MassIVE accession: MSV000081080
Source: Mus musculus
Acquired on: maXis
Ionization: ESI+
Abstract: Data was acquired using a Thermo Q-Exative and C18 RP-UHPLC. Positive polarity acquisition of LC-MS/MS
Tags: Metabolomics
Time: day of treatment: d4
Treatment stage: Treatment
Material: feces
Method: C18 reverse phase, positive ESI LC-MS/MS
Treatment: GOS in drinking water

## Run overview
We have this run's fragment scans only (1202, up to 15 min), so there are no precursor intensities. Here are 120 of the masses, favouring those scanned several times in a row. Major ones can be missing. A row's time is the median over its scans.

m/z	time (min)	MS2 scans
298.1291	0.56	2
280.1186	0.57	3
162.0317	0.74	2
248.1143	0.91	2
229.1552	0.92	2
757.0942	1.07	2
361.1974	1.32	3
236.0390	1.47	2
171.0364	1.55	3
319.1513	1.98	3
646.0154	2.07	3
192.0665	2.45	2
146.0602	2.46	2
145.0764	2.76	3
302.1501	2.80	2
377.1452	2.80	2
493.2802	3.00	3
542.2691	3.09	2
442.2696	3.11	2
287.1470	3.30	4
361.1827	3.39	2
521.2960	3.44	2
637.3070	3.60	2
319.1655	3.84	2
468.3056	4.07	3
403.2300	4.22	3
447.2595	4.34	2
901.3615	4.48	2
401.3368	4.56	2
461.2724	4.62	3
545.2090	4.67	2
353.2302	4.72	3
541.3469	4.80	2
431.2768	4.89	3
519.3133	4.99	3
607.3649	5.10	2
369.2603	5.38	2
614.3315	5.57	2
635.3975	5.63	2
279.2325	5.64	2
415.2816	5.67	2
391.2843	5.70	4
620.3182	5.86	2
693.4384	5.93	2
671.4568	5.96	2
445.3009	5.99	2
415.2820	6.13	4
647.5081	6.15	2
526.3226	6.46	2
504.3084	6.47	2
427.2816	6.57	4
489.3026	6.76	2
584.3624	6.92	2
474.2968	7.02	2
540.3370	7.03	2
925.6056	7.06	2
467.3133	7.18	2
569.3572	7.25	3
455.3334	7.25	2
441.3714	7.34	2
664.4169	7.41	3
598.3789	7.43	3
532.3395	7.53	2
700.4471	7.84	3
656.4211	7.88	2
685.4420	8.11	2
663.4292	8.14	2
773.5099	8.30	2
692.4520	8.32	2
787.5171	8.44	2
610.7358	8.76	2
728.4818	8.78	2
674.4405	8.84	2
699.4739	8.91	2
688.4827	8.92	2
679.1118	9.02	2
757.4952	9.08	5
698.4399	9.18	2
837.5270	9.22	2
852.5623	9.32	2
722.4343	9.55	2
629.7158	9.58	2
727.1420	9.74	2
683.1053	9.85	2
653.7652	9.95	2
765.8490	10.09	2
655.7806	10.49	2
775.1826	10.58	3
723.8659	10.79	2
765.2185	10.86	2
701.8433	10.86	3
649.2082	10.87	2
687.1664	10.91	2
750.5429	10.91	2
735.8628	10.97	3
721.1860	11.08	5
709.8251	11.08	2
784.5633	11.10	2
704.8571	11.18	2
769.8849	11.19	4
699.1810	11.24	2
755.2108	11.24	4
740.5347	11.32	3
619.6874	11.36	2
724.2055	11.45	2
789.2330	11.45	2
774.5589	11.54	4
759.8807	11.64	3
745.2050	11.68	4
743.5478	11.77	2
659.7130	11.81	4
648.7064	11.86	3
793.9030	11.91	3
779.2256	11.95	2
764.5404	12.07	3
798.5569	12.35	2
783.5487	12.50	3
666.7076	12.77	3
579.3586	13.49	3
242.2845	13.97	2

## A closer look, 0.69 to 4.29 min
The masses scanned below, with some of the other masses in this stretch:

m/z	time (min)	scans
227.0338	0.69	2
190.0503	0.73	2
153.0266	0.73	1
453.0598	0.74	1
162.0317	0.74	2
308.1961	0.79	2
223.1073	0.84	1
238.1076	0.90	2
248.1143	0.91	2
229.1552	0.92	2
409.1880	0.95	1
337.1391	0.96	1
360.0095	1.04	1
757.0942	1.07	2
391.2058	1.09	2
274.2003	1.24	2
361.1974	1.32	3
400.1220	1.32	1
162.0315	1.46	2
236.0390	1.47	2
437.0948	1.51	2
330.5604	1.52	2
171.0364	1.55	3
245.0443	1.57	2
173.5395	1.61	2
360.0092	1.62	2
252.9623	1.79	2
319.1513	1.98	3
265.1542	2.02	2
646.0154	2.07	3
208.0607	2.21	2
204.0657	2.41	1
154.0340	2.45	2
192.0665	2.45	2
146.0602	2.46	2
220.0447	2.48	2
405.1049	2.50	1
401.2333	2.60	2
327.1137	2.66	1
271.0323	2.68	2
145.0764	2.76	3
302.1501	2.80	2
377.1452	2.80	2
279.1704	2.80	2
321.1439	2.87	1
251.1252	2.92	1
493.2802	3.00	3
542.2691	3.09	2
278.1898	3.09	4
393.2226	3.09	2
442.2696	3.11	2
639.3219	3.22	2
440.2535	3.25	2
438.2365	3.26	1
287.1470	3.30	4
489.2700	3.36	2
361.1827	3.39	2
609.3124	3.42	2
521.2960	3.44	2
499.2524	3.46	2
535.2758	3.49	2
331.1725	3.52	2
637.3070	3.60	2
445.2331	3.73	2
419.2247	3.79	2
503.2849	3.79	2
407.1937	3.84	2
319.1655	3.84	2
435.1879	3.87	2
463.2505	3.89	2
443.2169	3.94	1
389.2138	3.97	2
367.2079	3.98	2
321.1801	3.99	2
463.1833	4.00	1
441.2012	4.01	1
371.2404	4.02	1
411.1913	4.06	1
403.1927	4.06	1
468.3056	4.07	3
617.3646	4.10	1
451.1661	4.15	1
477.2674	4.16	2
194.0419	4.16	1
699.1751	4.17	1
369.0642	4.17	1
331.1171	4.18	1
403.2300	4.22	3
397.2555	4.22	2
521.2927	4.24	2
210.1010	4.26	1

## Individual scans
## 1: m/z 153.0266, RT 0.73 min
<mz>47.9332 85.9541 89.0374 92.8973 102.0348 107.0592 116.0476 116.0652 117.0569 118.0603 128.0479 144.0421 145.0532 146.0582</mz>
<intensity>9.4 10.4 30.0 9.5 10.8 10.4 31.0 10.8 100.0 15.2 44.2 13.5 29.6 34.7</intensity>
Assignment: No annotation.

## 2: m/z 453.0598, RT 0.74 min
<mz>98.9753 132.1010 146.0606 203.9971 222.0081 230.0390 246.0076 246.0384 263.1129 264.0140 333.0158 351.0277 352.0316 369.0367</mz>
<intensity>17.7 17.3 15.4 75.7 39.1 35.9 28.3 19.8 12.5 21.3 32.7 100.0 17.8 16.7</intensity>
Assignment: Formula candidates: C18H17N2O10S+ 0.29.

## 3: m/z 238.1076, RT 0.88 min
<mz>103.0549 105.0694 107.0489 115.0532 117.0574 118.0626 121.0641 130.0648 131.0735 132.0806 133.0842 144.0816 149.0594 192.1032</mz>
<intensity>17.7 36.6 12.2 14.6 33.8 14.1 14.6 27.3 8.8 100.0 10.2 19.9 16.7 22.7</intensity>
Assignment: Likely formula C12H15NO4 ([M+H]+, ion C12H16NO4+).
Peak assignments:
- 103.0549: C8H7+
- 105.0694: C8H9+
- 107.0489: C7H7O+
- 115.0532: C9H7+
- 117.0574: C8H7N+•
- 121.0641: C8H9O+
- 130.0648: C9H8N+
- 132.0806: C9H10N+
- 144.0816: C10H10N+ loss of C2H6O4
- 149.0594: C9H9O2+ loss of C3H7NO2
Structure candidates for C12H15NO4 [M+H]+, most likely first:
- 0.30 2-[(2-methoxyacetyl)amino]-3-phenylpropanoic acid, COCC(=O)NC(Cc1ccccc1)C(=O)O
- 0.05 2-(2-carboxyethylamino)-3-phenylpropanoic acid, O=C(O)CCNC(Cc1ccccc1)C(=O)O (in silico)
- 0.65 something else

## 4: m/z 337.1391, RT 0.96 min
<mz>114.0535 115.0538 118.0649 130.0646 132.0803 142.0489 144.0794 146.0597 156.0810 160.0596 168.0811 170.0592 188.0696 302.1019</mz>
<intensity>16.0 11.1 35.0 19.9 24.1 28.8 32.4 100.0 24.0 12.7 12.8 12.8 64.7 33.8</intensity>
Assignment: Likely formula C16H20N2O6 ([M+H]+, ion C16H21N2O6+).
Peak assignments:
- 115.0538: C9H7+
- 118.0649: C8H8N+
- 130.0646: C9H8N+
- 132.0803: C9H10N+
- 142.0489: C6H8NO3+
- 146.0597: C9H8NO+
- 156.0810: C11H10N+
- 160.0596: C6H10NO4+
- 168.0811: C12H10N+
- 170.0592: C11H8NO+
- 188.0696: C11H10NO2+
- 302.1019: C16H16NO5+ loss of H2O + NH3

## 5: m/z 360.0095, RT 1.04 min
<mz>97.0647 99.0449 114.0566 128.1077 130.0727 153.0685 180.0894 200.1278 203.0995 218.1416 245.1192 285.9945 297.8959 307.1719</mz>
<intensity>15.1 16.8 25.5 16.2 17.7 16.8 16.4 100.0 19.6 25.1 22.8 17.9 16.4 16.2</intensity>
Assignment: Tentative composition C13H11N3NaO4S2+. Some main peaks are unassigned, so the spectrum may be mixed.

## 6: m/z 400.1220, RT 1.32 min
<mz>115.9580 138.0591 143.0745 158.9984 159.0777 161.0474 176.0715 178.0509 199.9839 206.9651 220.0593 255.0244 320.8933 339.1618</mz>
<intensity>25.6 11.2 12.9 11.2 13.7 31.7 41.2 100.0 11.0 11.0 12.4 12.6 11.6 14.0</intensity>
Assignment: Losses from the precursor: C6H12O6 to 220.0593.

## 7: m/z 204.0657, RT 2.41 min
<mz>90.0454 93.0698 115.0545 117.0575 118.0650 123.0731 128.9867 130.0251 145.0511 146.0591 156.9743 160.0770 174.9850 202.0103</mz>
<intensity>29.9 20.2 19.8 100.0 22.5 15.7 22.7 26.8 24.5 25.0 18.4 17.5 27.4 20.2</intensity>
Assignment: Likely formula C11H9NO3 ([M+H]+, ion C11H10NO3+).

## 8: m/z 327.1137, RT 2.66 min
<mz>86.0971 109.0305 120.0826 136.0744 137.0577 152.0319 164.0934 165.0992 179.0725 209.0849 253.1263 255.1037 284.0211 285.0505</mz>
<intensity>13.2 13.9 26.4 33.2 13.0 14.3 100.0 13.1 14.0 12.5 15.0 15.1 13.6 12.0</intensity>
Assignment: Low-mass fragments fit 86.0971 C5H12N+.

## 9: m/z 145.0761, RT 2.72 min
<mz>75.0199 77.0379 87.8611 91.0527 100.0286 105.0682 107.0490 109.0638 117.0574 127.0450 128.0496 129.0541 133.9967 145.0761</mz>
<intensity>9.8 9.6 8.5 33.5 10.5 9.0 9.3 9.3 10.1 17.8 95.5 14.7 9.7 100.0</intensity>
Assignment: Likely formula C9H8N2 ([M+H]+, ion C9H9N2+).
Peak assignments:
- 77.0379: C6H5+ loss of C3H4N2
- 117.0574: C8H7N+•
- 128.0496: C9H6N+ loss of NH3
- 145.0761: C9H9N2+ precursor
Structure candidates for C9H8N2 [M+H]+, most likely first:
- 0.25 8-Aminoquinoline, Nc1cccc2cccnc12
- 0.19 2-aminoquinoline, Nc1ccc2ccccc2n1
- 0.14 4-Aminoquinoline, Nc1ccnc2ccccc12
- 0.09 3-Aminoquinoline, Nc1cnc2ccccc2c1
- 0.33 something else

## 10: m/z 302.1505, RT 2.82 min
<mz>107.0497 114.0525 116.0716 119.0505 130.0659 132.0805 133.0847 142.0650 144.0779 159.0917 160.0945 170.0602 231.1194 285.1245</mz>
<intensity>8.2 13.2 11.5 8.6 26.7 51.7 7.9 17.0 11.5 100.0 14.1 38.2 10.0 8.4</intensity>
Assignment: Likely trp-pro, NC(Cc1c[nH]c2ccccc12)C(=O)N1CCCC1C(=O)O or a close isomer (C16H19N3O3, [M+H]+). Class: Carboxylic acids and derivatives.
Peak assignments:
- 107.0497: C7H7O+
- 116.0716: C5H10NO2+
- 130.0659: C9H8N+
- 132.0805: C9H10N+
- 142.0650: C10H8N+
- 159.0917: C10H11N2+
- 170.0602: C11H8NO+
- 285.1245: C16H17N2O3+ loss of NH3

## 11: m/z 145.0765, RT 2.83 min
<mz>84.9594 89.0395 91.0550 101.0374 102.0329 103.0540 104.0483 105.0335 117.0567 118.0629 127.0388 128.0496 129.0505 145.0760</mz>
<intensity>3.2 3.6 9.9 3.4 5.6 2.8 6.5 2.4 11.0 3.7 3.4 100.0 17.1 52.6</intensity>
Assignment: Likely formula C9H8N2 ([M+H]+, ion C9H9N2+). This scan alone may not settle the call.
Peak assignments:
- 91.0550: C7H7+ loss of C2H2N2
- 102.0329: C7H4N+ loss of C2H5N
- 117.0567: C8H7N+•
- 128.0496: C9H6N+ loss of NH3
- 145.0760: C9H9N2+ precursor
Structure candidates for C9H8N2 [M+H]+, most likely first:
- 0.25 2-aminoquinoline, Nc1ccc2ccccc2n1
- 0.10 3-Aminoquinoline, Nc1cnc2ccccc2c1
- 0.06 quinolizin-4-imine, N=c1cccc2ccccn12
- 0.59 something else

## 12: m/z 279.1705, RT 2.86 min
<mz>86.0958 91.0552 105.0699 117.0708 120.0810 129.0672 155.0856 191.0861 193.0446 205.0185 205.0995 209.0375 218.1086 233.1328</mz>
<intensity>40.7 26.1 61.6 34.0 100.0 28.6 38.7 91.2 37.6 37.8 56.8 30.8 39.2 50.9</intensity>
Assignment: Tentative composition C15H23N2O3+. Some main peaks are unassigned, so the spectrum may be mixed.

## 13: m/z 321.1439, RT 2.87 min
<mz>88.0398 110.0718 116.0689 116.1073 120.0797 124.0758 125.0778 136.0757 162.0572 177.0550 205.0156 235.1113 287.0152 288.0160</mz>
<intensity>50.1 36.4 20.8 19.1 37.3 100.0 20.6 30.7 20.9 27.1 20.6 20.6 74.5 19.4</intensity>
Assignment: Low-mass fragments fit 116.1073 C6H14NO+, 88.0398 C3H6NO2+.

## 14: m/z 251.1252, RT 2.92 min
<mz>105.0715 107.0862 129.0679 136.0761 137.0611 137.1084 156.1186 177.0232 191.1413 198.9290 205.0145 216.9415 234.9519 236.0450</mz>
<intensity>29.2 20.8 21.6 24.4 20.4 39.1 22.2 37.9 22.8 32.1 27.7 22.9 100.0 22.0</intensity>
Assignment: Low-mass fragments fit 107.0862 C8H11+.

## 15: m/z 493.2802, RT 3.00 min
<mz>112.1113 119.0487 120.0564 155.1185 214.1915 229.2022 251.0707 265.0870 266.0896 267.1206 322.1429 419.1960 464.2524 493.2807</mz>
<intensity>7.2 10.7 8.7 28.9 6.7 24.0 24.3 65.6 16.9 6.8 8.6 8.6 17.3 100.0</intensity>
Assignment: Tentatively O=C1C2c3cc(ccc3OC2c2ccc(O)cc2)C2CC(O)=NCCCN1CCCCNCCCN2 or a related isomer (C28H36N4O4, [M+H]+).
Peak assignments:
- 112.1113: C7H14N+
- 119.0487: C8H7O+
- 120.0564: C6H6N3+
- 155.1185: C8H15N2O+
- 214.1915: C11H24N3O+
- 229.2022: C11H25N4O+
- 251.0707: C16H11O3+
- 265.0870: C17H13O3+
- 267.1206: C12H17N3O4+•
- 322.1429: C20H20NO3+
- 419.1960: C25H27N2O4+ loss of C3H10N2
- 464.2524: C27H34N3O4+ loss of CH3N
- 493.2807: C28H37N4O4+ precursor
Structure candidates for C28H36N4O4 [M+H]+, most likely first:
- 0.35 O=C1C2c3cc(ccc3OC2c2ccc(O)cc2)C2CC(O)=NCCCN1CCCCNCCCN2
- 0.12 O=C1CC2NCCCNCCCCN(CCCN1)C(=O)C=Cc1ccc(O)c(c1)Oc1ccc2cc1
- 0.11 O=C1CC2NCCCNCCCCN(CCCN1)C(=O)C1c3c(cccc32)OC1c1ccc(O)cc1
- 0.06 O=C1CC2NCCCCNCCCN(CCCN1)C(=O)C1c3cc2ccc3OC1c1ccc(O)cc1
- 0.36 something else

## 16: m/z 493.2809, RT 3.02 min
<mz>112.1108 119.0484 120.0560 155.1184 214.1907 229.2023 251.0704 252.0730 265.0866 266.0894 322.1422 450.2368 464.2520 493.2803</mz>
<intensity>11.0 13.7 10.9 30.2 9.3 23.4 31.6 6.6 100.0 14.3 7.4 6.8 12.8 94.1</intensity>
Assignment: Tentatively O=C1C2c3cc(ccc3OC2c2ccc(O)cc2)C2CC(O)=NCCCN1CCCCNCCCN2 or a related isomer (C28H36N4O4, [M+H]+).
Peak assignments:
- 119.0484: C8H7O+
- 120.0560: C6H6N3+
- 155.1184: C8H15N2O+
- 214.1907: C11H24N3O+
- 229.2023: C11H25N4O+
- 251.0704: C16H11O3+
- 265.0866: C17H13O3+
- 450.2368: C26H32N3O4+ loss of C2H5N
- 464.2520: C27H34N3O4+ loss of CH3N
- 493.2803: C28H37N4O4+ precursor
Structure candidates for C28H36N4O4 [M+H]+, most likely first:
- 0.35 O=C1C2c3cc(ccc3OC2c2ccc(O)cc2)C2CC(O)=NCCCN1CCCCNCCCN2
- 0.12 O=C1CC2NCCCNCCCCN(CCCN1)C(=O)C=Cc1ccc(O)c(c1)Oc1ccc2cc1
- 0.11 O=C1CC2NCCCNCCCCN(CCCN1)C(=O)C1c3c(cccc32)OC1c1ccc(O)cc1
- 0.06 O=C1CC2NCCCCNCCCN(CCCN1)C(=O)C1c3cc2ccc3OC1c1ccc(O)cc1
- 0.36 something else

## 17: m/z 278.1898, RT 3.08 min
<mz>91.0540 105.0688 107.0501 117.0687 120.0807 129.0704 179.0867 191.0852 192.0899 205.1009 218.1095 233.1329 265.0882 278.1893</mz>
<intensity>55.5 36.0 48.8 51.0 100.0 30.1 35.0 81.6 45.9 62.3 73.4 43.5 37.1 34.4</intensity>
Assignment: Composition C20H24N+; not identified further.

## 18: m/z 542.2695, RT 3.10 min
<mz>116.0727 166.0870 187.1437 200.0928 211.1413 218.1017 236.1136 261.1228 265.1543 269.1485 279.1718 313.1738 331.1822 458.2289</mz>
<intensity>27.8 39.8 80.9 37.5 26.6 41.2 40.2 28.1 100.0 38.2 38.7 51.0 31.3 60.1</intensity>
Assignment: Likely formula C25H39N3O10 ([M+H]+, ion C25H40N3O10+).
Peak assignments:
- 166.0870: C9H12NO2+
- 187.1437: C9H19N2O2+
- 200.0928: C9H14NO4+
- 218.1017: C9H16NO5+
- 236.1136: C9H18NO6+
- 261.1228: C14H17N2O3+
- 265.1543: C14H21N2O3+
- 269.1485: C13H21N2O4+
- 279.1718: C15H23N2O3+
- 331.1822: C22H23N2O+
- 458.2289: C24H32N3O6+
Structure candidates for C25H39N3O10 [M+H]+, most likely first:
- 0.18 CC(C)CC(NC(=O)C(NCC(=O)C(O)C(O)C(O)CO)C(C)O)C(=O)NC(Cc1ccccc1)C(=O)O (in silico)
- 0.03 CCC(C)C(NC(=O)C(NCC(=O)C(O)C(O)C(O)CO)C(C)O)C(=O)NC(Cc1ccccc1)C(=O)O (in silico)
- 0.79 something else

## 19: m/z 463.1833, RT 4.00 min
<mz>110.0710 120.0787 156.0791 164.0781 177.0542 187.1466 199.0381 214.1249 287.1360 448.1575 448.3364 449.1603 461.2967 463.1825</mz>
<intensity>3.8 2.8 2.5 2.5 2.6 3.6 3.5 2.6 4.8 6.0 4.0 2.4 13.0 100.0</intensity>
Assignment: Tentative composition C24H28N2NaO6+. Class: Cinnamic acids and derivatives. Another ion of the same compound would help confirm this.
Peak assignments:
- 120.0787: C6H11NNa+
- 156.0791: C9H11NNa+
- 177.0542: C10H9O3+
- 199.0381: C12H7O3+
- 287.1360: C14H20N2NaO3+
- 448.1575: C23H25N2NaO6+•
- 463.1825: C24H28N2NaO6+ precursor

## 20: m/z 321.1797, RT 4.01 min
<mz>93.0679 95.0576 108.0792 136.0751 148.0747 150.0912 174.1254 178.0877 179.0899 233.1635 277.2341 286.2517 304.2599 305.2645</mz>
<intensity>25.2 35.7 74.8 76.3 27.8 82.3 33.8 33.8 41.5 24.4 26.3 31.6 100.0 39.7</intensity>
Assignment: Tentative composition C17H25N2O4+. This scan alone may not settle the call. Some main peaks are unassigned, so the spectrum may be mixed.

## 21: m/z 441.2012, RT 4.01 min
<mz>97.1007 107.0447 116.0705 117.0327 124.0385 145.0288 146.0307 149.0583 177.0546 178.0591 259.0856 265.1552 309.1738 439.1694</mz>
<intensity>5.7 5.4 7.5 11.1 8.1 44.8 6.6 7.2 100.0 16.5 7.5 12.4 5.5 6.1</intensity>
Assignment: [M+H]+ of C24H28N2O6; best candidate, uncertain: Diferuloyl putrescine, COc1cc(C=CC(=O)NCCCCNC(=O)C=Cc2ccc(O)c(OC)c2)ccc1O. Class: Cinnamic acids and derivatives.
Peak assignments:
- 97.1007: C7H13+
- 107.0447: C2H7N2O3+
- 116.0705: C5H10NO2+
- 117.0327: C8H5O+
- 124.0385: C6H6NO2+
- 145.0288: C9H5O2+
- 177.0546: C10H9O3+
- 265.1552: C14H21N2O3+
Structure candidates for C24H28N2O6 [M+H]+, most likely first:
- 0.55 Diferuloyl putrescine, COc1cc(C=CC(=O)NCCCCNC(=O)C=Cc2ccc(O)c(OC)c2)ccc1O
- 0.12 COc1cc(C=CC(=O)N(CCCCN)C(=O)C=Cc2ccc(O)c(OC)c2)ccc1O
- 0.03 COc1cc(C=CC(=O)NCCC(O)CCNC(=O)C=Cc2ccc(O)cc2)ccc1O
- 0.30 something else

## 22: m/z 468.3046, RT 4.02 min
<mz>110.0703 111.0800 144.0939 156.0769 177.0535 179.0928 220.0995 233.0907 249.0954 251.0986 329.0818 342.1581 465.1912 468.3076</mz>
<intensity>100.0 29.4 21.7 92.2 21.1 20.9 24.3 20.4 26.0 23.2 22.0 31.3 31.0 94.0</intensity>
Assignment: Tentative composition C24H42N3O6+. This scan alone may not settle the call.
Peak assignments:
- 110.0703: C5H8N3+
- 111.0800: C7H11O+
- 144.0939: C11H12+•
- 156.0769: C6H10N3O2+
- 179.0928: C10H13NO2+•
- 220.0995: C15H12N2+•
- 233.0907: C12H13N2O3+
- 468.3076: C24H42N3O6+ precursor
Structure candidates for C24H41N3O6 [M+H]+, most likely first:
- 0.16 CCCCCCCCC1OOC(CCCCCCCC(=O)NC(Cc2cnc[nH]2)C(=O)O)O1 (in silico)
- 0.84 something else

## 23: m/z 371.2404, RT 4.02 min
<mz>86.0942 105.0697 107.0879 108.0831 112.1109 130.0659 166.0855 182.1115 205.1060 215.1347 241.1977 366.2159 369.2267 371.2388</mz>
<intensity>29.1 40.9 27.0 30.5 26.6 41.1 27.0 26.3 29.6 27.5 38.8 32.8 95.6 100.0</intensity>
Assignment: Low-mass fragments fit 130.0659 C9H8N+, 112.1109 C7H14N+, 105.0697 C8H9+.

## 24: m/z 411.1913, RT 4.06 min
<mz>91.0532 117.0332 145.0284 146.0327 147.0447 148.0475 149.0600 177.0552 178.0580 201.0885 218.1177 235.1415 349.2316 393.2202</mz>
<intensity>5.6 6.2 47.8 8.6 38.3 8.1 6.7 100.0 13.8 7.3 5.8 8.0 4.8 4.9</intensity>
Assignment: [M+H]+ of C23H26N2O5; best candidate, uncertain: COc1cc(C=CC(=O)NCCCCNC(=O)C=Cc2ccc(O)cc2)ccc1O. Class: Cinnamic acids and derivatives.
Peak assignments:
- 91.0532: C7H7+
- 117.0332: C8H5O+
- 145.0284: C9H5O2+
- 147.0447: C9H7O2+
- 149.0600: C9H9O2+
- 177.0552: C10H9O3+
- 218.1177: C13H16NO2+
Structure candidates for C23H26N2O5 [M+H]+, most likely first:
- 0.68 COc1cc(C=CC(=O)NCCCCNC(=O)C=Cc2ccc(O)cc2)ccc1O
- 0.04 Coumaroyl feruloylputrescine, COc1cc(C=CC(=O)N(CCCCN)C(=O)C=Cc2ccc(O)cc2)ccc1O
- 0.28 something else

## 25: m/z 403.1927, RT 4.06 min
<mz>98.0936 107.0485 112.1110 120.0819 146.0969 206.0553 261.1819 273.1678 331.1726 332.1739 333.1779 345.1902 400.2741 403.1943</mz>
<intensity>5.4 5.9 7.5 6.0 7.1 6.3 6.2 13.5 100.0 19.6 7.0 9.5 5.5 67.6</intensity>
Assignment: Likely formula C17H32O9 ([M+Na]+, ion C17H32NaO9+). This scan alone may not settle the call.
Peak assignments:
- 107.0485: C7H7O+
- 261.1819: C15H26NaO2+
- 331.1726: C14H28NaO7+ loss of C3H4O2
- 403.1943: C17H32NaO9+ precursor
Structure candidates for C17H32O9 [M+Na]+, most likely first:
- 0.15 C=CCOCCOCCOCCOCCOCCOCCOCC(=O)O
- 0.09 C=COCCOCCOCCOCCOCCOCCOCCC(=O)O
- 0.03 C=CC(=O)OCCOCCOCCOCCOCCOCCOCCO
- 0.73 something else

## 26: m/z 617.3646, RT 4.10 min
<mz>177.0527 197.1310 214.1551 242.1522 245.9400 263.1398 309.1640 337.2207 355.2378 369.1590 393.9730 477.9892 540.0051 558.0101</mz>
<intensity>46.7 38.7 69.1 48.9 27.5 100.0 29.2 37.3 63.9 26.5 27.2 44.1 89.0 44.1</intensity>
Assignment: Likely formula C31H48N6O7 ([M+H]+, ion C31H49N6O7+). Class: Polypeptides. This scan alone may not settle the call.
Peak assignments:
- 177.0527: C6H5N6O+
- 214.1551: C10H20N3O2+
- 263.1398: C14H19N2O3+
- 355.2378: C22H31N2O2+
- 369.1590: C21H23NO5+•

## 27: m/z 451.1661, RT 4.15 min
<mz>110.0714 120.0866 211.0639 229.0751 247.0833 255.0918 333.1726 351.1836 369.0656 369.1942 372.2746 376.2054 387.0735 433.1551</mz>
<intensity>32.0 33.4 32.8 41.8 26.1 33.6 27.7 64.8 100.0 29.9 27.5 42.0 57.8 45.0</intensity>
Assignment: Losses from the precursor: H2O to 433.1551.

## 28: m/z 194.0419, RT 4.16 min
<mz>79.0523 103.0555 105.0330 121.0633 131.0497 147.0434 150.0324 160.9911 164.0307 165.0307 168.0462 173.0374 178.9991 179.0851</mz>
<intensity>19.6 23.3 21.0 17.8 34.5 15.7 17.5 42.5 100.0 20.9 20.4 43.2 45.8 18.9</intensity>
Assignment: Losses from the precursor: CH2O to 164.0307.

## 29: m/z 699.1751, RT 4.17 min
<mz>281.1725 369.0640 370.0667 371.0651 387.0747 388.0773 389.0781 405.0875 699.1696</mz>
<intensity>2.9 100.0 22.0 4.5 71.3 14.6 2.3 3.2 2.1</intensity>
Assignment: Formula candidates: C24H36N4O18P+ 0.11.

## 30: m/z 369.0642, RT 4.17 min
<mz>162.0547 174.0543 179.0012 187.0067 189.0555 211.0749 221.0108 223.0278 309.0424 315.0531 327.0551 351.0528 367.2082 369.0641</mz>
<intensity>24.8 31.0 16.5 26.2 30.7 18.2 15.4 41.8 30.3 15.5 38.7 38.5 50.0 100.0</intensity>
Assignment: Tentative composition C19H14ClN2O4+.
Peak assignments:
- 162.0547: C9H8NO2+
- 174.0543: C10H8NO2+
- 179.0012: C8H4ClN2O+
- 189.0555: C11H9O3+
- 211.0749: C14H11O2+
- 221.0108: C10H6ClN2O2+
- 309.0424: C17H10ClN2O2+ loss of C2H4O2
- 315.0531: C16H12ClN2O3+ loss of C3H2O
- 327.0551: C17H12ClN2O3+ loss of C2H2O
- 351.0528: C19H12ClN2O3+ loss of H2O
- 369.0641: C19H14ClN2O4+ precursor
Structure candidates for C19H13ClN2O4 [M+H]+, most likely first:
- 0.15 CC(=O)c1ccc(N2C(=O)C3=C(c4ccc(Cl)cc4)NOC3C2=O)cc1
- 0.09 CC(=O)c1ccc(N2C(=O)C3=C(c4ccccc4Cl)NOC3C2=O)cc1
- 0.04 CC(=O)c1ccc(N2C(=O)C3ON=C(c4ccccc4Cl)C3C2=O)cc1
- 0.72 something else

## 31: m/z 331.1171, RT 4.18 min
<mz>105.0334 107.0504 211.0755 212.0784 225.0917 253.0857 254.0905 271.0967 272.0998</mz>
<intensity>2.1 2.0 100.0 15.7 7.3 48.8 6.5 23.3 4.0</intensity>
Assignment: Tentative composition C18H19O6+.
Peak assignments:
- 211.0755: C14H11O2+
- 225.0917: C15H13O2+
- 253.0857: C16H13O3+ loss of C2H6O3
- 271.0967: C16H15O4+ loss of C2H4O2

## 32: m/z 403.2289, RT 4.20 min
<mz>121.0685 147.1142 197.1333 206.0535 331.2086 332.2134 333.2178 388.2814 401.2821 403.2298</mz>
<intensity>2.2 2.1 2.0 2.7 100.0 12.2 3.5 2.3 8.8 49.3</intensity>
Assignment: Likely formula C18H36O8 ([M+Na]+, ion C18H36NaO8+).
Peak assignments:
- 331.2086: C15H32NaO6+ loss of C3H4O2
- 403.2298: C18H36NaO8+ precursor

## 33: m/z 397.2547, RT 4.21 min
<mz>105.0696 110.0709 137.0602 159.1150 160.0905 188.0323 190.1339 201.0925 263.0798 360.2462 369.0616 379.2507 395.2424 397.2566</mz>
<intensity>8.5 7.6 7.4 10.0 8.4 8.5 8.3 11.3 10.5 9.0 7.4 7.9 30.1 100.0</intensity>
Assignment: Low-mass fragments fit 105.0696 C8H9+.

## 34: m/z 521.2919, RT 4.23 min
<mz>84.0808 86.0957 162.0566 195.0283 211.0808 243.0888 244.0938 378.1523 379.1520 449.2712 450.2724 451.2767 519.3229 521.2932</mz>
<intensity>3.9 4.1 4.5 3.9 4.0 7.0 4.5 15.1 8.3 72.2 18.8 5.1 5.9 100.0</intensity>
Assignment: Low-mass fragments fit 86.0957 C5H12N+, 84.0808 C5H10N+.

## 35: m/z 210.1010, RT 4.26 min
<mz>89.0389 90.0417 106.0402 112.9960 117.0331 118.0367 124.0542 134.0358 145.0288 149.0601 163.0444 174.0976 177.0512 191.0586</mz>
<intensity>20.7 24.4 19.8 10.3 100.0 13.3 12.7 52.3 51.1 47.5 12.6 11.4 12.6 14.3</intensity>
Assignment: Low-mass fragments fit 89.0389 C7H5+.

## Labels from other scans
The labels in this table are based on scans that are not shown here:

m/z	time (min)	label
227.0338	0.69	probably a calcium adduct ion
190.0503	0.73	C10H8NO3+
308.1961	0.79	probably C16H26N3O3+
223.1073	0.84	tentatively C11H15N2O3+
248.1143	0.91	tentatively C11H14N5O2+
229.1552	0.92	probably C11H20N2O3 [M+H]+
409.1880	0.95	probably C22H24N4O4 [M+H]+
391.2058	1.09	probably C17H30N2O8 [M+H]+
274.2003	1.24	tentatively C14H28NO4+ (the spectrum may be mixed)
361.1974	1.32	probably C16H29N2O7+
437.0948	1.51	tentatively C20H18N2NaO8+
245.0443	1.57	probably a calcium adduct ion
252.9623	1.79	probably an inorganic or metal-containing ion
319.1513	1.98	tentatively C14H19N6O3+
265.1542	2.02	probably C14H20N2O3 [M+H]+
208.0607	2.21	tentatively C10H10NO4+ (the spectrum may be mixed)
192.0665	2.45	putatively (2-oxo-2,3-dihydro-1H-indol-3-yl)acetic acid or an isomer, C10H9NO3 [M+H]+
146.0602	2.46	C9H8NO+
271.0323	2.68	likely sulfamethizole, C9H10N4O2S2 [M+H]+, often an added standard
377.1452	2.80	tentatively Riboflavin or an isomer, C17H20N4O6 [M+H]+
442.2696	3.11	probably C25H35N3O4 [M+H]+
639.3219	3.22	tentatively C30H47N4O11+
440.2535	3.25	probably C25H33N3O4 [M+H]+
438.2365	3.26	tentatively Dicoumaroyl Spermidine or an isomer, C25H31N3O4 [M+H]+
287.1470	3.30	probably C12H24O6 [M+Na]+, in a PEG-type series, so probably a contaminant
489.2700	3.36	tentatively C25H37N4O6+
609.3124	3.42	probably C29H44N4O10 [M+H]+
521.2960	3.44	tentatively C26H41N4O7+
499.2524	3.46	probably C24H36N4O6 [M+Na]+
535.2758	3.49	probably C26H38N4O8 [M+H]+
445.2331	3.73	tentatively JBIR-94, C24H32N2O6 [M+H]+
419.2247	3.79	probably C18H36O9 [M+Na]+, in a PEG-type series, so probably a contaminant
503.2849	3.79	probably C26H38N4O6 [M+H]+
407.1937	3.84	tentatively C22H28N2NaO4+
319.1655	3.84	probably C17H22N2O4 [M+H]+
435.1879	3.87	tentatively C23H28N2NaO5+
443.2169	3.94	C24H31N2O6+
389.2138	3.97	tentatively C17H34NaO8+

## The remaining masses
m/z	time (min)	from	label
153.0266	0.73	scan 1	not assigned
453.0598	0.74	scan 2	not assigned
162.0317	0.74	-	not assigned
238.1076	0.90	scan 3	probably C12H15NO4 [M+H]+
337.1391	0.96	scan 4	probably C16H20N2O6 [M+H]+
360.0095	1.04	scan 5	tentatively C13H11N3NaO4S2+ (the spectrum may be mixed)
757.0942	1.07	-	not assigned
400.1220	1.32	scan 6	not assigned
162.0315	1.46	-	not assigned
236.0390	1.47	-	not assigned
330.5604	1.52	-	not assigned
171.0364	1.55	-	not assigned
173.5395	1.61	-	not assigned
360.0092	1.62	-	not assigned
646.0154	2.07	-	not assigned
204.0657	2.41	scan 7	probably C11H9NO3 [M+H]+
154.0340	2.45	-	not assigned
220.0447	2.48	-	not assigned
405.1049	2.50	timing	probably [2M+Na]+ of the molecule that gives 192.0665 (putatively (2-oxo-2,3-dihydro-1H-indol-3-yl)acetic acid or an isomer)
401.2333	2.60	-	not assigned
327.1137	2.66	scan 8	not assigned
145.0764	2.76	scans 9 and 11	probably C9H8N2 [M+H]+
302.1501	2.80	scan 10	likely trp-pro or an isomer, C16H19N3O3 [M+H]+
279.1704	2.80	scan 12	tentatively C15H23N2O3+ (the spectrum may be mixed)
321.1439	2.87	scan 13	not assigned
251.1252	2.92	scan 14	not assigned
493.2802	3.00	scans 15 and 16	tentatively O=C1C2c3cc(ccc3OC2c2ccc(O)cc2)C2CC(O)=NCCCN1CCCCNCCCN2 or an isomer, C28H36N4O4 [M+H]+
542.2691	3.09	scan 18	probably C25H39N3O10 [M+H]+
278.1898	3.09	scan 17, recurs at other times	probably C20H24N+ (perhaps background, or a peak's tail)
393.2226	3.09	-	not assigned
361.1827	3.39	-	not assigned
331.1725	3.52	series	likely a PEG-type polymer or detergent, one of a series with steps of C2H4O
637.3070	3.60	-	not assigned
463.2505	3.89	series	likely a PEG-type polymer or detergent, one of a series with steps of C2H4O
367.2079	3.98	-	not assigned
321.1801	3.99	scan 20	tentatively C17H25N2O4+ (the spectrum may be mixed)
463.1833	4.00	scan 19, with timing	probably [M+Na]+ of the molecule that gives 441.2012 (tentatively Diferuloyl putrescine)
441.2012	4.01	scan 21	tentatively Diferuloyl putrescine, C24H28N2O6 [M+H]+
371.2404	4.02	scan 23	not assigned
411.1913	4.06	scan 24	tentatively COc1cc(C=CC(=O)NCCCCNC(=O)C=Cc2ccc(O)cc2)ccc1O, C23H26N2O5 [M+H]+
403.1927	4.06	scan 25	probably C17H32O9 [M+Na]+
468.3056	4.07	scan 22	tentatively C24H42N3O6+
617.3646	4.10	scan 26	probably C31H48N6O7 [M+H]+
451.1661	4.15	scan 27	not assigned
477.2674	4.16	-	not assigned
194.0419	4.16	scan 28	not assigned
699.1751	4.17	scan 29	not assigned
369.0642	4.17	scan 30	tentatively C19H14ClN2O4+
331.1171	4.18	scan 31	tentatively C18H19O6+
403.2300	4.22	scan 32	probably C18H36O8 [M+Na]+
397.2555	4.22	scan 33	not assigned
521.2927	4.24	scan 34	not assigned
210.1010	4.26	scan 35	not assigned

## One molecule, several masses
- At 2.45 min, 2 masses probably come from one molecule, putatively (2-oxo-2,3-dihydro-1H-indol-3-yl)acetic acid or an isomer (C10H9NO3): 192.0665 [M+H]+ and 405.1049 [2M+Na]+.
- At 4.01 min, 2 masses probably come from one molecule, tentatively Diferuloyl putrescine (C24H28N2O6): 441.2012 [M+H]+ and 463.1833 [M+Na]+.